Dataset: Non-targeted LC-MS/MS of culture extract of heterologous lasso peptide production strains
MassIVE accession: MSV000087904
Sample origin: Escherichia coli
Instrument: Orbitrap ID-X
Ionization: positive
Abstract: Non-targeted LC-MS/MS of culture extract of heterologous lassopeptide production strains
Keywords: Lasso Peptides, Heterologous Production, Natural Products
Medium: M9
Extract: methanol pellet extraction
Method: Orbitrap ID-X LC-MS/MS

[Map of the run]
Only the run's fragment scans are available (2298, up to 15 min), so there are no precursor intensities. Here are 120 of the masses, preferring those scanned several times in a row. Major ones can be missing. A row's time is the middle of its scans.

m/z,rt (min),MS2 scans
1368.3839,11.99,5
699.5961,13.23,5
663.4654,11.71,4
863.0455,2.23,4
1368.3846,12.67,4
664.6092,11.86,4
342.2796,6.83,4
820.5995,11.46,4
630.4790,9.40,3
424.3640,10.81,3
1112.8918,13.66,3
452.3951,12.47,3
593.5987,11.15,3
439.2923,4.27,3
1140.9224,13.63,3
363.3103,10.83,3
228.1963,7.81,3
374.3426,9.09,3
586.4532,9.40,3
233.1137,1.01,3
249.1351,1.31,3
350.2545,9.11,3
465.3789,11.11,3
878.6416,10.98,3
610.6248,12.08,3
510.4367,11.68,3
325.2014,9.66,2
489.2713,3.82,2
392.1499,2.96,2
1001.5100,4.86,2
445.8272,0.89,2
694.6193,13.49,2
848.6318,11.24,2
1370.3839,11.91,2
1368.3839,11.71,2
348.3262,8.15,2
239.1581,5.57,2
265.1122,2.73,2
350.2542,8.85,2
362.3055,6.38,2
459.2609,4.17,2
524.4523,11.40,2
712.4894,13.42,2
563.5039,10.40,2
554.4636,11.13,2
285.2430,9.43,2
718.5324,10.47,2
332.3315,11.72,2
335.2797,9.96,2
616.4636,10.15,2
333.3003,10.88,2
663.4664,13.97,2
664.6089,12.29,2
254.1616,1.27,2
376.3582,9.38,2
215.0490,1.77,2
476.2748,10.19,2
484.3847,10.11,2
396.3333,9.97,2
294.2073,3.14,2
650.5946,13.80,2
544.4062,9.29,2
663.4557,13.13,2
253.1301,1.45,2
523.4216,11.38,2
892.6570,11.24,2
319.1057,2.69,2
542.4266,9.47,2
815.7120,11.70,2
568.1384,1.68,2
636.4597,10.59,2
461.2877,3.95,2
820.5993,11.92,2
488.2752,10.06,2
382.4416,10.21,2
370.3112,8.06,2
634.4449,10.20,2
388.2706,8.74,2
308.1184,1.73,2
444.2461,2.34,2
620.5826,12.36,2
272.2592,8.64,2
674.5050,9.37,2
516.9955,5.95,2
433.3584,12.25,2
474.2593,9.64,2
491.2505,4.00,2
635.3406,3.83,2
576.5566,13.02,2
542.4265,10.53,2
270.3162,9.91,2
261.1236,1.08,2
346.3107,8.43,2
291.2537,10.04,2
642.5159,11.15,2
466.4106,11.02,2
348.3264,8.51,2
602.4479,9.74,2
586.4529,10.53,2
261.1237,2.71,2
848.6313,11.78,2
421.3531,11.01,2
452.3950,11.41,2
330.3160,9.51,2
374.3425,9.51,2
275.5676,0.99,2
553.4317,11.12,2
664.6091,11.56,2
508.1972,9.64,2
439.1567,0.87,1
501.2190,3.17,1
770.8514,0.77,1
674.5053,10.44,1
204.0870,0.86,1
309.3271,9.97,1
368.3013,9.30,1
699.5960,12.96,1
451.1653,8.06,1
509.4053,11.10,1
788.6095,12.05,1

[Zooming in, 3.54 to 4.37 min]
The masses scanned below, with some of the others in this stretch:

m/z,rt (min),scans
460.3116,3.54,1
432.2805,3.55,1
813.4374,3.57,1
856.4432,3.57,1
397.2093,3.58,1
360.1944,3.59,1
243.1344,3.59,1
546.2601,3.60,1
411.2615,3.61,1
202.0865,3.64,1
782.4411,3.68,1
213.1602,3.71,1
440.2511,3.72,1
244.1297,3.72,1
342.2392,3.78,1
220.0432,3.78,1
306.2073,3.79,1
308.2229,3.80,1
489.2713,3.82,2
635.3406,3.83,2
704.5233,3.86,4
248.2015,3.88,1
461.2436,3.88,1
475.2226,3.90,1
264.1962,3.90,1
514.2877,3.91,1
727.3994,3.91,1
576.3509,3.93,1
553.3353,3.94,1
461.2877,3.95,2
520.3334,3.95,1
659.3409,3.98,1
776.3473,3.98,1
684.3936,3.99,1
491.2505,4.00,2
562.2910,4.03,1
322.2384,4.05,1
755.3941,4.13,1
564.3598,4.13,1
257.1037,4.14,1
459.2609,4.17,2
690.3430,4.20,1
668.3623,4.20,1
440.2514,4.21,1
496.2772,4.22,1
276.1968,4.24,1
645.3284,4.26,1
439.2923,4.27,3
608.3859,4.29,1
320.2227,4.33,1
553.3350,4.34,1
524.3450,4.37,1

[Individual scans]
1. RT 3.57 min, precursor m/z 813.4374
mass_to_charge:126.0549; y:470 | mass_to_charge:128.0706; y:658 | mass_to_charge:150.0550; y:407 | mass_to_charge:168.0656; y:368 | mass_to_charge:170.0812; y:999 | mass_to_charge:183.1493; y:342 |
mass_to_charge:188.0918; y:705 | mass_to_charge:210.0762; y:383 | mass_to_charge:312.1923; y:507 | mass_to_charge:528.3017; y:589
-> C36H61N8O13+; most likely C36H60N8O13 as [M+H]+. No structure assigned. A better scan would help confirm this. Estimated probability 0.88.
Peaks: 210.0762: C10H12NO4+ | 188.0918: C8H14NO4+ | 183.1493: C10H19N2O+ | 170.0812: C8H12NO3+ | 168.0656: C8H10NO3+ | 150.0550: C8H8NO2+ | 128.0706: C6H10NO2+ | 126.0549: C6H8NO2+

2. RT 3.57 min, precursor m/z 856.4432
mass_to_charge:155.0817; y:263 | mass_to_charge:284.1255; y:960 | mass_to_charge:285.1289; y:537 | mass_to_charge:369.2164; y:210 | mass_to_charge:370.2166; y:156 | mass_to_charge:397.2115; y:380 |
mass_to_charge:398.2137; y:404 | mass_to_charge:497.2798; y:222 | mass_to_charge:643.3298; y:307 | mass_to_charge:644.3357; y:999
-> C37H62N9O14+; most likely C37H61N9O14 as [M+H]+. No structure assigned. A better scan would help confirm this. Estimated probability 0.79.
Peaks: 397.2115: C23H29N2O4+ | 369.2164: C22H29N2O3+ | 285.1289: C9H21N2O8+ | 284.1255: C13H14N7O+ | 155.0817: C7H11N2O2+

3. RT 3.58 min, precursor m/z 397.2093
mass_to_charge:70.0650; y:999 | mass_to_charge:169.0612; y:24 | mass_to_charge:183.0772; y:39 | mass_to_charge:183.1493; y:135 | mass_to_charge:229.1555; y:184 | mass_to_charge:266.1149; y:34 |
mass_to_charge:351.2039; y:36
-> C18H29N4O6+; most likely C18H28N4O6 as [M+H]+. No structure assigned. Estimated probability 0.91. Class: Polypeptides.
Peaks: 229.1555: C11H21N2O3+ | 183.1493: C10H19N2O+ | 70.0650: C4H8N+
Chance of each structure for C18H28N4O6 [M+H]+: CCC(C)C(NC(=O)C1CCCN1C(=O)CNC(=O)C1CCC(=O)N1)C(=O)O (in silico) 11% | CC(C)CC(NC(=O)C1CCCN1C(=O)CNC(=O)C1CCC(=O)N1)C(=O)O (in silico) 3% | not listed 86%

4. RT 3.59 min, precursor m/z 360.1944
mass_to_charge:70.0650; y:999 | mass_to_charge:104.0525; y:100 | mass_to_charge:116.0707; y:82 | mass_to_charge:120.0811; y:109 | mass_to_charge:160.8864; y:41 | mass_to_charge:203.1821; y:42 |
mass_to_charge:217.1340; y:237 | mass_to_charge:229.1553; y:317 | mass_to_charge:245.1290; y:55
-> C16H30N3O4S+; most likely C16H29N3O4S as [M+H]+. No structure assigned. A better scan would help confirm this. Estimated probability 0.74.
Peaks: 245.1290: C14H17N2O2+ | 229.1553: C11H21N2O3+ | 217.1340: C13H17N2O+ | 203.1821: C12H27S+ | 120.0811: C8H10N+ | 116.0707: C5H10NO2+ | 104.0525: C4H10NS+ | 70.0650: C4H8N+
Chance of each structure for C16H29N3O4S [M+H]+: Met-Pro-Leu, CSCCC(N)C(=O)N1CCCC1C(=O)NC(CC(C)C)C(=O)O 14% | Met-Pro-Ile, CCC(C)C(NC(=O)C1CCCN1C(=O)C(N)CCSC)C(=O)O 12% | not listed 74%

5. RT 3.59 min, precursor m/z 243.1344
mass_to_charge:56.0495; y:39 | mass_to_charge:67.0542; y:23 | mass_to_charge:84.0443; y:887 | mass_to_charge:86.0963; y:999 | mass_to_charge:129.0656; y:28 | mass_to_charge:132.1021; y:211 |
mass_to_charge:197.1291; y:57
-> Composition C11H19N2O4+; not identified further. Estimated probability 1.00.
Peaks: 197.1291: C10H17N2O2+ loss of CH2O2 | 132.1021: C6H14NO2+ | 86.0963: C5H12N+ | 84.0443: C4H6NO+

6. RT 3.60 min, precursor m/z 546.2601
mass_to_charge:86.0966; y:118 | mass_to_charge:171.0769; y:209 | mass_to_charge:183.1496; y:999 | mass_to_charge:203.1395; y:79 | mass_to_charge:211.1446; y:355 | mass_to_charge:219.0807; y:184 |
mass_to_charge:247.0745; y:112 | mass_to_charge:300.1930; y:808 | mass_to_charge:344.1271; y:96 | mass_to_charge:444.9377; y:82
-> C23H40N5O8S+; most likely C23H39N5O8S as [M+H]+. No structure assigned. Estimated probability 0.98.
Peaks: 344.1271: C14H22N3O5S+ | 219.0807: C16H11O+ | 211.1446: C11H19N2O2+ | 203.1395: C9H19N2O3+ | 183.1496: C10H19N2O+ | 171.0769: C7H11N2O3+ | 86.0966: C5H12N+

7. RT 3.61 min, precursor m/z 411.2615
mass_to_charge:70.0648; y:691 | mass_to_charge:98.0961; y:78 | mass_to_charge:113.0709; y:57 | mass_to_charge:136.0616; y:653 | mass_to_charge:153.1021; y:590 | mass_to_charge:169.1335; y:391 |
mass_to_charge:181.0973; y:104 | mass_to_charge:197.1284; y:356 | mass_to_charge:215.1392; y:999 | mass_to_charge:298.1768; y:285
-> C20H35N4O5+; most likely C20H34N4O5 as [M+H]+. No structure assigned. Estimated probability 0.96. Class: Polypeptides.
Peaks: 298.1768: C14H24N3O4+ | 215.1392: C10H19N2O3+ | 197.1284: C10H17N2O2+ | 181.0973: C9H13N2O2+ | 169.1335: C9H17N2O+ | 153.1021: C8H13N2O+ | 113.0709: C5H9N2O+ | 98.0961: C6H12N+ | 70.0648: C4H8N+

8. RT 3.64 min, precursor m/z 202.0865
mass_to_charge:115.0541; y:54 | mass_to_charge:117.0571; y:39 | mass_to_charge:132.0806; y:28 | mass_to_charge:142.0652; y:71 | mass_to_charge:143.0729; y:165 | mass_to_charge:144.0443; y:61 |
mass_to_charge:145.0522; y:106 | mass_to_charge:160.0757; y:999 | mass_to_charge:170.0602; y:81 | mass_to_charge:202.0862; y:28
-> Level 3: related to the [M+H-H2O]+ ion of Indolelactic acid, O=C(O)C(O)Cc1c[nH]c2ccccc12, with +CH2 (+14.0157 Da). Ion formula C12H12NO2+. The scaffold is a hypothesis.
Peaks: 202.0862: precursor | 170.0602: C11H8NO+ loss of CH4O | 160.0757: C10H10NO+ loss of C2H2O | 144.0443: C9H6NO+ loss of C3H6O | 143.0729: C10H9N+• | 142.0652: C10H8N+ loss of C2H4O2 | 132.0806: C9H10N+ loss of C3H2O2 | 115.0541: C9H7+ loss of C3H5NO2

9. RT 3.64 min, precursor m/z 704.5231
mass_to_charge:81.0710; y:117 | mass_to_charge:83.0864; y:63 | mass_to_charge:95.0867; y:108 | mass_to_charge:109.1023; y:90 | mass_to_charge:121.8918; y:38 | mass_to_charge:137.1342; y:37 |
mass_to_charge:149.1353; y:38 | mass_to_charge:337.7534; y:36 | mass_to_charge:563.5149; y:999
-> Composition C38H75NO8P+; not identified further. Estimated probability 0.91.
Peaks: 563.5149: C33H72O4P+ | 83.0864: C6H11+

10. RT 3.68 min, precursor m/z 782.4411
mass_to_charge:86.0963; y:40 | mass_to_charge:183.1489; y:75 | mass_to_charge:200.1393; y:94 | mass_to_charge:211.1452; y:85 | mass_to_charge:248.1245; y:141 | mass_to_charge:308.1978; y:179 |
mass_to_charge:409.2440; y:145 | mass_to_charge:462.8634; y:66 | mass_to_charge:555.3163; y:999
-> Tentatively CCC(C)C(NC(=O)C(N)CC(N)=O)C(=O)N1CCCC1C(=O)N1CCCC1C(=O)NC(CC(C)C)C(=O)NC(C(=O)NC(CCC(N)=O)C(=O)O)C(C)O or a related isomer (C35H59N9O11, [M+H]+). Estimated probability 0.51.
Peaks: 200.1393: C9H18N3O2+ | 183.1489: C10H19N2O+ | 86.0963: C5H12N+
Chance of each structure for C35H59N9O11 [M+H]+: CCC(C)C(NC(=O)C(N)CC(N)=O)C(=O)N1CCCC1C(=O)N1CCCC1C(=O)NC(CC(C)C)C(=O)NC(C(=O)NC(CCC(N)=O)C(=O)O)C(C)O 10% | not listed 90%

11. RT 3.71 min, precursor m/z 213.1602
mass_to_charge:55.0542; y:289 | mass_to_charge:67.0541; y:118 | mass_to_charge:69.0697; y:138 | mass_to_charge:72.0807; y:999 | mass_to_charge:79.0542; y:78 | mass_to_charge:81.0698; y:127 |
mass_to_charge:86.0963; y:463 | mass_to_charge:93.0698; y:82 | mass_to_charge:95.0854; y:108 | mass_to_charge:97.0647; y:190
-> Composition C11H21N2O2+; not identified further. Estimated probability 1.00.
Peaks: 97.0647: C6H9O+ | 95.0854: C7H11+ | 93.0698: C7H9+ | 86.0963: C5H12N+ | 81.0698: C6H9+ | 79.0542: C6H7+ | 72.0807: C4H10N+ | 69.0697: C5H9+ | 67.0541: C5H7+ | 55.0542: C4H7+

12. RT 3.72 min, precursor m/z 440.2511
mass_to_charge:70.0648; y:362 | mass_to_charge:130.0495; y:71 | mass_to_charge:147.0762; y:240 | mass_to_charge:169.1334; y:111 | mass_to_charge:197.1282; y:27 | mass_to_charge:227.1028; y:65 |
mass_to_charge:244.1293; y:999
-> C20H34N5O6+; most likely C20H33N5O6 as [M+H]+. No structure assigned. Estimated probability 1.00. Class: Polypeptides.
Peaks: 244.1293: C10H18N3O4+ | 227.1028: C10H15N2O4+ | 169.1334: C9H17N2O+ | 147.0762: C5H11N2O3+ | 130.0495: C5H8NO3+ | 70.0648: C4H8N+
Chance of each structure for C20H33N5O6 [M+H]+: CC(C)C(NC(=O)C1CCCN1)C(=O)N1CCCC1C(=O)NC(CCC(N)=O)C(=O)O (in silico) 22% | not listed 78%

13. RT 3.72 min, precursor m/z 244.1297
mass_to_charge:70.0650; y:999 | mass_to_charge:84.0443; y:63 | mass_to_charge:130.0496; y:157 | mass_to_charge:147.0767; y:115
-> Tentatively Pro-Gln, NC(=O)CCC(NC(=O)C1CCCN1)C(=O)O or a related isomer (C10H17N3O4, [M+H]+). Estimated probability 0.54.
Peaks: 147.0767: C5H11N2O3+ loss of C5H7NO | 130.0496: C5H8NO3+ | 84.0443: C4H6NO+ | 70.0650: C4H8N+

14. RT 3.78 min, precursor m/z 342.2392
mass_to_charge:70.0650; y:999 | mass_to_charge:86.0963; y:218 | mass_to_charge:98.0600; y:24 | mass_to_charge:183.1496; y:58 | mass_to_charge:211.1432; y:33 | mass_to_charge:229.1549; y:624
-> [M+H]+, C17H31N3O4, CCC(C)C(N)C(=O)N1CCCC1C(=O)NC(C(=O)O)C(C)CC, diprotin A [level 2] No standard was run, so an isomer is possible.
Peaks: 229.1549: C11H21N2O3+ | 211.1432: C11H19N2O2+ | 183.1496: C10H19N2O+ | 98.0600: C5H8NO+ | 86.0963: C5H12N+ | 70.0650: C4H8N+

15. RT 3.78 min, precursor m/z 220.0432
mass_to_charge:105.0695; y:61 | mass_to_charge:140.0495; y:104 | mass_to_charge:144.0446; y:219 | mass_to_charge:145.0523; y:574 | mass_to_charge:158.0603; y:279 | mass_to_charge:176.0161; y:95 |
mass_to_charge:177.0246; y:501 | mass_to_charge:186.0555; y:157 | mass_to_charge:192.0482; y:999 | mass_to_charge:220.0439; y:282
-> Best ion formula, uncertain: C11H10NO2S+. Estimated probability 0.89.
Peaks: 220.0439: precursor | 192.0482: C10H10NOS+ loss of CO | 186.0555: C11H8NO2+ loss of H2S | 177.0246: C9H7NOS+• | 176.0161: C9H6NOS+ loss of C2H4O | 158.0603: C10H8NO+ loss of CH2OS | 145.0523: C9H7NO+• | 144.0446: C9H6NO+ loss of C2H4OS | 140.0495: C10H6N+ loss of CH4O2S | 105.0695: C8H9+

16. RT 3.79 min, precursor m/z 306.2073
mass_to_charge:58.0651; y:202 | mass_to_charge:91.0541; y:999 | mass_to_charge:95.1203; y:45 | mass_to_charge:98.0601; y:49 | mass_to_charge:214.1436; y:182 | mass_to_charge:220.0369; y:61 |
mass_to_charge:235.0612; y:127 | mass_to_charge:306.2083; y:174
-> Small ions: 91.0541 C7H7+, 58.0651 C3H8N+. Tentative formulas, best first: C18H28NO3+, score 0.38. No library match.

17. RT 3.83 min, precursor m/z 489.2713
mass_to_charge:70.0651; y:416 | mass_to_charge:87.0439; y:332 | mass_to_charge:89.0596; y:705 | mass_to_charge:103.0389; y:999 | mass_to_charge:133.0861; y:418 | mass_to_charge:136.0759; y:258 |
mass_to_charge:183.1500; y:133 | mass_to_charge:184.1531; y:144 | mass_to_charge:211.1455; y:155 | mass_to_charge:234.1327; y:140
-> C25H37N4O6+; most likely C25H36N4O6 as [M+H]+. No structure assigned. A better scan would help confirm this. Estimated probability 0.84.
Peaks: 234.1327: C10H20NO5+ | 183.1500: C10H19N2O+ | 136.0759: C8H10NO+ | 103.0389: C4H7O3+ | 87.0439: C4H7O2+ | 70.0651: C4H8N+

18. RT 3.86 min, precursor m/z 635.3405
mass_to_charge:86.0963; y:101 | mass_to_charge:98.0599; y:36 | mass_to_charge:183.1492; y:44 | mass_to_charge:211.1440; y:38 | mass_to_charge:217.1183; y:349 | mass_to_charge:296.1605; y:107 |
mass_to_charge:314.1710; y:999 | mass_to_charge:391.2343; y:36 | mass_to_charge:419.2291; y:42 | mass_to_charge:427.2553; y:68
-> C30H47N6O9+; most likely C30H46N6O9 as [M+H]+. No structure assigned. Estimated probability 0.94. Class: Polypeptides.
Peaks: 427.2553: C20H35N4O6+ | 419.2291: C21H31N4O5+ | 314.1710: C14H24N3O5+ | 296.1605: C14H22N3O4+ | 217.1183: C9H17N2O4+ | 183.1492: C10H19N2O+ | 86.0963: C5H12N+
Chance of each structure for C30H46N6O9 [M+H]+: CC(C)CC(NC(=O)C1CCCN1C(=O)C1CCC(=O)N1)C(=O)N1CCCC1C(=O)N1CCCC1C(=O)NC(C(=O)O)C(C)O (in silico) 13% | CCC(C)C(NC(=O)C1CCCN1C(=O)C1CCC(=O)N1)C(=O)N1CCCC1C(=O)N1CCCC1C(=O)NC(C(=O)O)C(C)O (in silico) 3% | not listed 84%

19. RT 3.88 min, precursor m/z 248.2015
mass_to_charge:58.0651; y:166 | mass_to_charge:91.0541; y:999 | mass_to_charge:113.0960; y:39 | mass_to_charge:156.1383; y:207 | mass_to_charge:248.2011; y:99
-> C16H26NO+; most likely C16H26NO as [M]+. No structure assigned. Estimated probability 0.86. Class: Benzene and substituted derivatives.
Peaks: 248.2011: precursor | 156.1383: C9H18NO+ loss of C7H8 | 91.0541: C7H7+ | 58.0651: C3H8N+
Chance of each structure for C16H26NO [M]+: CC(=O)CCCCC[N+](C)(C)Cc1ccccc1 (in silico) 23% | not listed 77%

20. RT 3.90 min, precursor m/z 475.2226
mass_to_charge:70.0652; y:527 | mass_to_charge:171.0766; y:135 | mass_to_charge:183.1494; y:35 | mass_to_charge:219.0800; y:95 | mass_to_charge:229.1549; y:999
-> Composition C20H35N4O7S+; not identified further. Estimated probability 1.00.
Peaks: 229.1549: C11H21N2O3+ | 171.0766: C7H11N2O3+ | 70.0652: C4H8N+

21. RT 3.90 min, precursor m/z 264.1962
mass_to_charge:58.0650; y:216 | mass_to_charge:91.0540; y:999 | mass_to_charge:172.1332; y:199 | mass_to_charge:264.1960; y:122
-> C16H26NO2+; most likely C16H26NO2 as [M]+. No structure assigned. Estimated probability 0.91.
Peaks: 264.1960: precursor | 172.1332: C9H18NO2+ loss of C7H8 | 91.0540: C7H7+ | 58.0650: C3H8N+
Chance of each structure for C16H26NO2 [M]+: C[N+](C)(CCCCCCC(=O)O)Cc1ccccc1 (in silico) 18% | not listed 82%

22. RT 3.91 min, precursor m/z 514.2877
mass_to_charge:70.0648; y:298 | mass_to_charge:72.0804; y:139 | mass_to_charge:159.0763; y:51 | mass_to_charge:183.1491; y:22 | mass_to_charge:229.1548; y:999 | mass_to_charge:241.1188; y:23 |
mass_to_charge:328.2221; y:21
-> Composition C23H40N5O8+; not identified further. Estimated probability 0.99.
Peaks: 229.1548: C11H21N2O3+ | 159.0763: C6H11N2O3+ | 72.0804: C4H10N+ | 70.0648: C4H8N+

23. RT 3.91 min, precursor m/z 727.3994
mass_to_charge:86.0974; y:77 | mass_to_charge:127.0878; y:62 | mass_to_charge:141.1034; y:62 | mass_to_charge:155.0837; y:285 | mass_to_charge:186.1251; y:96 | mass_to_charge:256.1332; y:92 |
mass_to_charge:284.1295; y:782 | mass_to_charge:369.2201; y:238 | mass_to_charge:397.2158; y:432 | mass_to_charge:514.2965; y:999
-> C32H55N8O11+; most likely C32H54N8O11 as [M+H]+. No structure assigned. Estimated probability 0.94. Class: Carboxylic acids and derivatives.
Peaks: 284.1295: C20H16N2+• | 256.1332: C16H18NO2+
Chance of each structure for C32H54N8O11 [M+H]+: CCC(C)C(NC(=O)C(CCC(=O)O)NC(=O)CNC(=O)C1CCCN1C(=O)C(NC(=O)C(N)CC(N)=O)C(C)C)C(=O)NC(C(=O)O)C(C)C (in silico) 8% | CC(C)CC(NC(=O)C(CCC(=O)O)NC(=O)CNC(=O)C1CCCN1C(=O)C(NC(=O)C(N)CC(N)=O)C(C)C)C(=O)NC(C(=O)O)C(C)C (in silico) 3% | not listed 89%

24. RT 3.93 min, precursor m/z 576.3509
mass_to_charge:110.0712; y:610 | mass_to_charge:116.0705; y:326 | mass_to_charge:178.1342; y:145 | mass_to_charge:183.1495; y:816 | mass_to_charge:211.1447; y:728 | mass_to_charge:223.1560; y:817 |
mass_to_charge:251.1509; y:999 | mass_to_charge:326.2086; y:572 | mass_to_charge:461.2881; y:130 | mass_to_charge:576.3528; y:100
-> C28H46N7O6+; most likely C28H45N7O6 as [M+H]+. No structure assigned. Estimated probability 0.99. Class: Polypeptides.
Peaks: 576.3528: precursor | 326.2086: C17H24N7+ | 251.1509: C12H19N4O2+ | 223.1560: C11H19N4O+ | 211.1447: C11H19N2O2+ | 183.1495: C10H19N2O+ | 178.1342: C10H16N3+ | 116.0705: C5H10NO2+ | 110.0712: C5H8N3+

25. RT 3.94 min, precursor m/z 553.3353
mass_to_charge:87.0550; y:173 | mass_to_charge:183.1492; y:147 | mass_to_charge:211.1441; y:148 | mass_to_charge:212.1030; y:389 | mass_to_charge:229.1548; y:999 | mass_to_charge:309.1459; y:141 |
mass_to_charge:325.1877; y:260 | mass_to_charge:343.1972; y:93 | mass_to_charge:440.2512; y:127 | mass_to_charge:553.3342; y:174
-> C26H45N6O7+; most likely C26H44N6O7 as [M+H]+. No structure assigned. Estimated probability 0.97.
Peaks: 553.3342: precursor | 343.1972: C15H27N4O5+ | 325.1877: C15H25N4O4+ | 229.1548: C11H21N2O3+ | 212.1030: C9H14N3O3+ | 211.1441: C11H19N2O2+ | 183.1492: C10H19N2O+ | 87.0550: C3H7N2O+

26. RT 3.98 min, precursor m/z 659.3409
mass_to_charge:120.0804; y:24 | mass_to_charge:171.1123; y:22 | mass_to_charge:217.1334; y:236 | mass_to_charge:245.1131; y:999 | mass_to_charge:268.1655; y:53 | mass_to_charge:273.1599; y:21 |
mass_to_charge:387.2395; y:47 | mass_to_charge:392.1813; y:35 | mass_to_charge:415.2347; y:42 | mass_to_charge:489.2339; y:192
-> Likely CC(NC(=O)C(N)C(C)C)C(=O)N1CCCC1C(=O)NC(Cc1ccccc1)C(=O)N1CCCC1C(=O)NC(CCC(=O)O)C(=O)O or a close isomer (C32H46N6O9, [M+H]+). Estimated probability 0.79.
Peaks: 489.2339: C24H33N4O7+ | 415.2347: C22H31N4O4+ | 387.2395: C21H31N4O3+ | 268.1655: C13H22N3O3+ | 245.1131: C10H17N2O5+ | 217.1334: C13H17N2O+

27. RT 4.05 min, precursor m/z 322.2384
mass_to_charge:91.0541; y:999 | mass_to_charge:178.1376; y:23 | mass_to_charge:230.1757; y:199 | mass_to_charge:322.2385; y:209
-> C19H32NO3+; most likely C19H31NO3 as [M+H]+. No structure assigned. Estimated probability 0.72.
Peaks: 322.2385: precursor | 230.1757: C12H24NO3+ loss of C7H8 | 91.0541: C7H7+

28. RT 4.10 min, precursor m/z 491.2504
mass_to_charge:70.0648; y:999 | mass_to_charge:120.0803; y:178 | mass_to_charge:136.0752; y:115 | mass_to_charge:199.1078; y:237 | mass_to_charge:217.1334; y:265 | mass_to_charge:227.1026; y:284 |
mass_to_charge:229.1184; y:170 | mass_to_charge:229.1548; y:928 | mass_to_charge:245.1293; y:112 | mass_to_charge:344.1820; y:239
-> C24H35N4O7+; most likely C24H34N4O7 as [M+H]+. No structure assigned. A better scan would help confirm this. Estimated probability 0.87.
Peaks: 344.1820: C15H26N3O6+ | 245.1293: C14H17N2O2+ | 229.1548: C11H21N2O3+ | 229.1184: C10H17N2O4+ | 227.1026: C10H15N2O4+ | 217.1334: C13H17N2O+ | 199.1078: C9H15N2O3+ | 136.0752: C8H10NO+ | 120.0803: C8H10N+ | 70.0648: C4H8N+
Chance of each structure for C24H34N4O7 [M+H]+: CC(C)C(NC(=O)C(CCC(=O)O)NC(=O)C1CCCN1C(=O)C(N)Cc1ccccc1)C(=O)O (in silico) 18% | not listed 82%

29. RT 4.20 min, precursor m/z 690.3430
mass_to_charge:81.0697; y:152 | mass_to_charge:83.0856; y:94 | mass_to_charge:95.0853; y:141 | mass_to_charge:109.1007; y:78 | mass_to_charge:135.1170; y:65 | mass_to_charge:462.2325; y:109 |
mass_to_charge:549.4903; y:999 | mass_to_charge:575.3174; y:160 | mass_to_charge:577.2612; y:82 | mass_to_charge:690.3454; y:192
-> Composition C30H49N7NaO10+; not identified further. A better scan would help confirm this. Much of the strong signal is not assigned to this ion.

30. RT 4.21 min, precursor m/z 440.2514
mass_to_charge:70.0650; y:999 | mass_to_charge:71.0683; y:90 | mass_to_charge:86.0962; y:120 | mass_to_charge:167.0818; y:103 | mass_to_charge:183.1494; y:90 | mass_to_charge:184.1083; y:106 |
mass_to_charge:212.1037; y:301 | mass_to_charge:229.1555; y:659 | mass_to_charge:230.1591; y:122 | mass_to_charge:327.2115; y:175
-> C20H34N5O6+; most likely C20H33N5O6 as [M+H]+. No structure assigned. A better scan would help confirm this. Estimated probability 0.92.
Peaks: 229.1555: C11H21N2O3+ | 212.1037: C9H14N3O3+ | 184.1083: C8H14N3O2+ | 183.1494: C10H19N2O+ | 167.0818: C8H11N2O2+ | 86.0962: C5H12N+ | 70.0650: C4H8N+

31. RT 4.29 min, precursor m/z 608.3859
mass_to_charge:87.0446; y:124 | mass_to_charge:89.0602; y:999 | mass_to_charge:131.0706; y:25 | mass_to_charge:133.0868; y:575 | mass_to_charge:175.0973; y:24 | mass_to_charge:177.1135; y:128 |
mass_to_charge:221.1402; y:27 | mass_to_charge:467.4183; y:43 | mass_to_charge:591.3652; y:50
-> Best ion formula, uncertain: C26H58NO14+. This ion alone may not settle the call. Estimated probability 0.85.
Peaks: 89.0602: C4H9O2+ | 87.0446: C4H7O2+

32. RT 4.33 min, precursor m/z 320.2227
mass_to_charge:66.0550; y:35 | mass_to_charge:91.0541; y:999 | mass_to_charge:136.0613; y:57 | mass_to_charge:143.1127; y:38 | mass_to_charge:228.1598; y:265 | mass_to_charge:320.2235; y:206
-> C19H30NO3+; most likely C19H29NO3 as [M+H]+. No structure assigned. Estimated probability 0.71.
Peaks: 320.2235: precursor | 228.1598: C12H22NO3+ loss of C7H8 | 91.0541: C7H7+

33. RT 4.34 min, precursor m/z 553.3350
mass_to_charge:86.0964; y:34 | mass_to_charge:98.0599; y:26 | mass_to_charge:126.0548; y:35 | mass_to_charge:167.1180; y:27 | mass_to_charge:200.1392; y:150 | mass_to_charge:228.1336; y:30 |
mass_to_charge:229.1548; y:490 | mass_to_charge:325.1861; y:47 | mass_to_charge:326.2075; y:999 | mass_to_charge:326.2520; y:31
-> Tentatively CCC(C)C(NC(=O)C(N)CC(N)=O)C(=O)N1CCCC1C(=O)N1CCCC1C(=O)NC(CC(C)C)C(=O)O or a related isomer (C26H44N6O7, [M+H]+). Estimated probability 0.53.
Peaks: 326.2075: C16H28N3O4+ | 325.1861: C15H25N4O4+ | 229.1548: C11H21N2O3+ | 200.1392: C9H18N3O2+

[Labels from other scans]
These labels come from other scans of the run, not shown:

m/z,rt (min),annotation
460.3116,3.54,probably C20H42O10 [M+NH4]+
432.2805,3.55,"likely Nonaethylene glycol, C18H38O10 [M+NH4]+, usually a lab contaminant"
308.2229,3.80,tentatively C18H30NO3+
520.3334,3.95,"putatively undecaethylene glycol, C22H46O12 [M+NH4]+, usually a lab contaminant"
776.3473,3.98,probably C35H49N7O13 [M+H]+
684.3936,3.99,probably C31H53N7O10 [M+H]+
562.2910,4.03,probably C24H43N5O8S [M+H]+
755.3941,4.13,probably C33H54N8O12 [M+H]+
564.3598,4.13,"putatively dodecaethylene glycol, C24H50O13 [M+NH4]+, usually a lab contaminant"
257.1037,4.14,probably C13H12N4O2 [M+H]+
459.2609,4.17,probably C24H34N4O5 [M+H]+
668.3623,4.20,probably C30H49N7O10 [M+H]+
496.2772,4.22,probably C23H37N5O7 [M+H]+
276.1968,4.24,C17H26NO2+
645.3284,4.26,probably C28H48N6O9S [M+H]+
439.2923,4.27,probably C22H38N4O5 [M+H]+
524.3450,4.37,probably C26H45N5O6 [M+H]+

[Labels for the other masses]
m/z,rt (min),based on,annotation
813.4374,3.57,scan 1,probably C36H60N8O13 [M+H]+
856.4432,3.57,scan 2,probably C37H61N9O14 [M+H]+
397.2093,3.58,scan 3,probably C18H28N4O6 [M+H]+
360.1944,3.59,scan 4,probably C16H29N3O4S [M+H]+
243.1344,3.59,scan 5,C11H19N2O4+
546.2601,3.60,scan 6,probably C23H39N5O8S [M+H]+
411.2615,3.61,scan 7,probably C20H34N4O5 [M+H]+
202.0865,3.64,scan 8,C12H12NO2+
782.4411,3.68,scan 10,"tentatively CCC(C)C(NC(=O)C(N)CC(N)=O)C(=O)N1CCCC1C(=O)N1CCCC1C(=O)NC(CC(C)C)C(=O)NC(C(=O)NC(CCC(N)=O)C(=O)O)C(C)O or an isomer, C35H59N9O11 [M+H]+"
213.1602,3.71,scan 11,C11H21N2O2+
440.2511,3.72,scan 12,probably C20H33N5O6 [M+H]+
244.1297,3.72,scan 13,"tentatively Pro-Gln or an isomer, C10H17N3O4 [M+H]+"
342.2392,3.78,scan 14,"putatively diprotin A or an isomer, C17H31N3O4 [M+H]+"
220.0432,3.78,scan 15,tentatively C11H10NO2S+
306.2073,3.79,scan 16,unlabelled
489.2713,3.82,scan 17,probably C25H36N4O6 [M+H]+
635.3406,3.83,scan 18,probably C30H46N6O9 [M+H]+
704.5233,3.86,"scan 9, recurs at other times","C38H75NO8P+ (perhaps background, or a peak's tail)"
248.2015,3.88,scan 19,probably C16H26NO [M]+
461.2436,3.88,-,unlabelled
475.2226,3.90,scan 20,C20H35N4O7S+
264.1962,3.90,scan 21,probably C16H26NO2 [M]+
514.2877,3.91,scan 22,C23H40N5O8+
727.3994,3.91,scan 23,probably C32H54N8O11 [M+H]+
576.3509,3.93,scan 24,probably C28H45N7O6 [M+H]+
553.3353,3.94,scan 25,probably C26H44N6O7 [M+H]+
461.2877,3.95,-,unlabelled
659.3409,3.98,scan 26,"likely CC(NC(=O)C(N)C(C)C)C(=O)N1CCCC1C(=O)NC(Cc1ccccc1)C(=O)N1CCCC1C(=O)NC(CCC(=O)O)C(=O)O or an isomer, C32H46N6O9 [M+H]+"
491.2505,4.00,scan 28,probably C24H34N4O7 [M+H]+
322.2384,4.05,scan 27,probably C19H31NO3 [M+H]+
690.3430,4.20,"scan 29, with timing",probably [M+Na]+ of the molecule that gives 668.3623 (C30H49N7O10)
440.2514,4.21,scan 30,probably C20H33N5O6 [M+H]+
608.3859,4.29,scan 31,tentatively C26H58NO14+
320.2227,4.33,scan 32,probably C19H29NO3 [M+H]+
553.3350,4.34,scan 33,"tentatively CCC(C)C(NC(=O)C(N)CC(N)=O)C(=O)N1CCCC1C(=O)N1CCCC1C(=O)NC(CC(C)C)C(=O)O or an isomer, C26H44N6O7 [M+H]+"

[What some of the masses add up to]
- At 4.20 min, 2 masses probably come from one molecule, C30H49N7O10: 668.3623 [M+H]+ and 690.3430 [M+Na]+.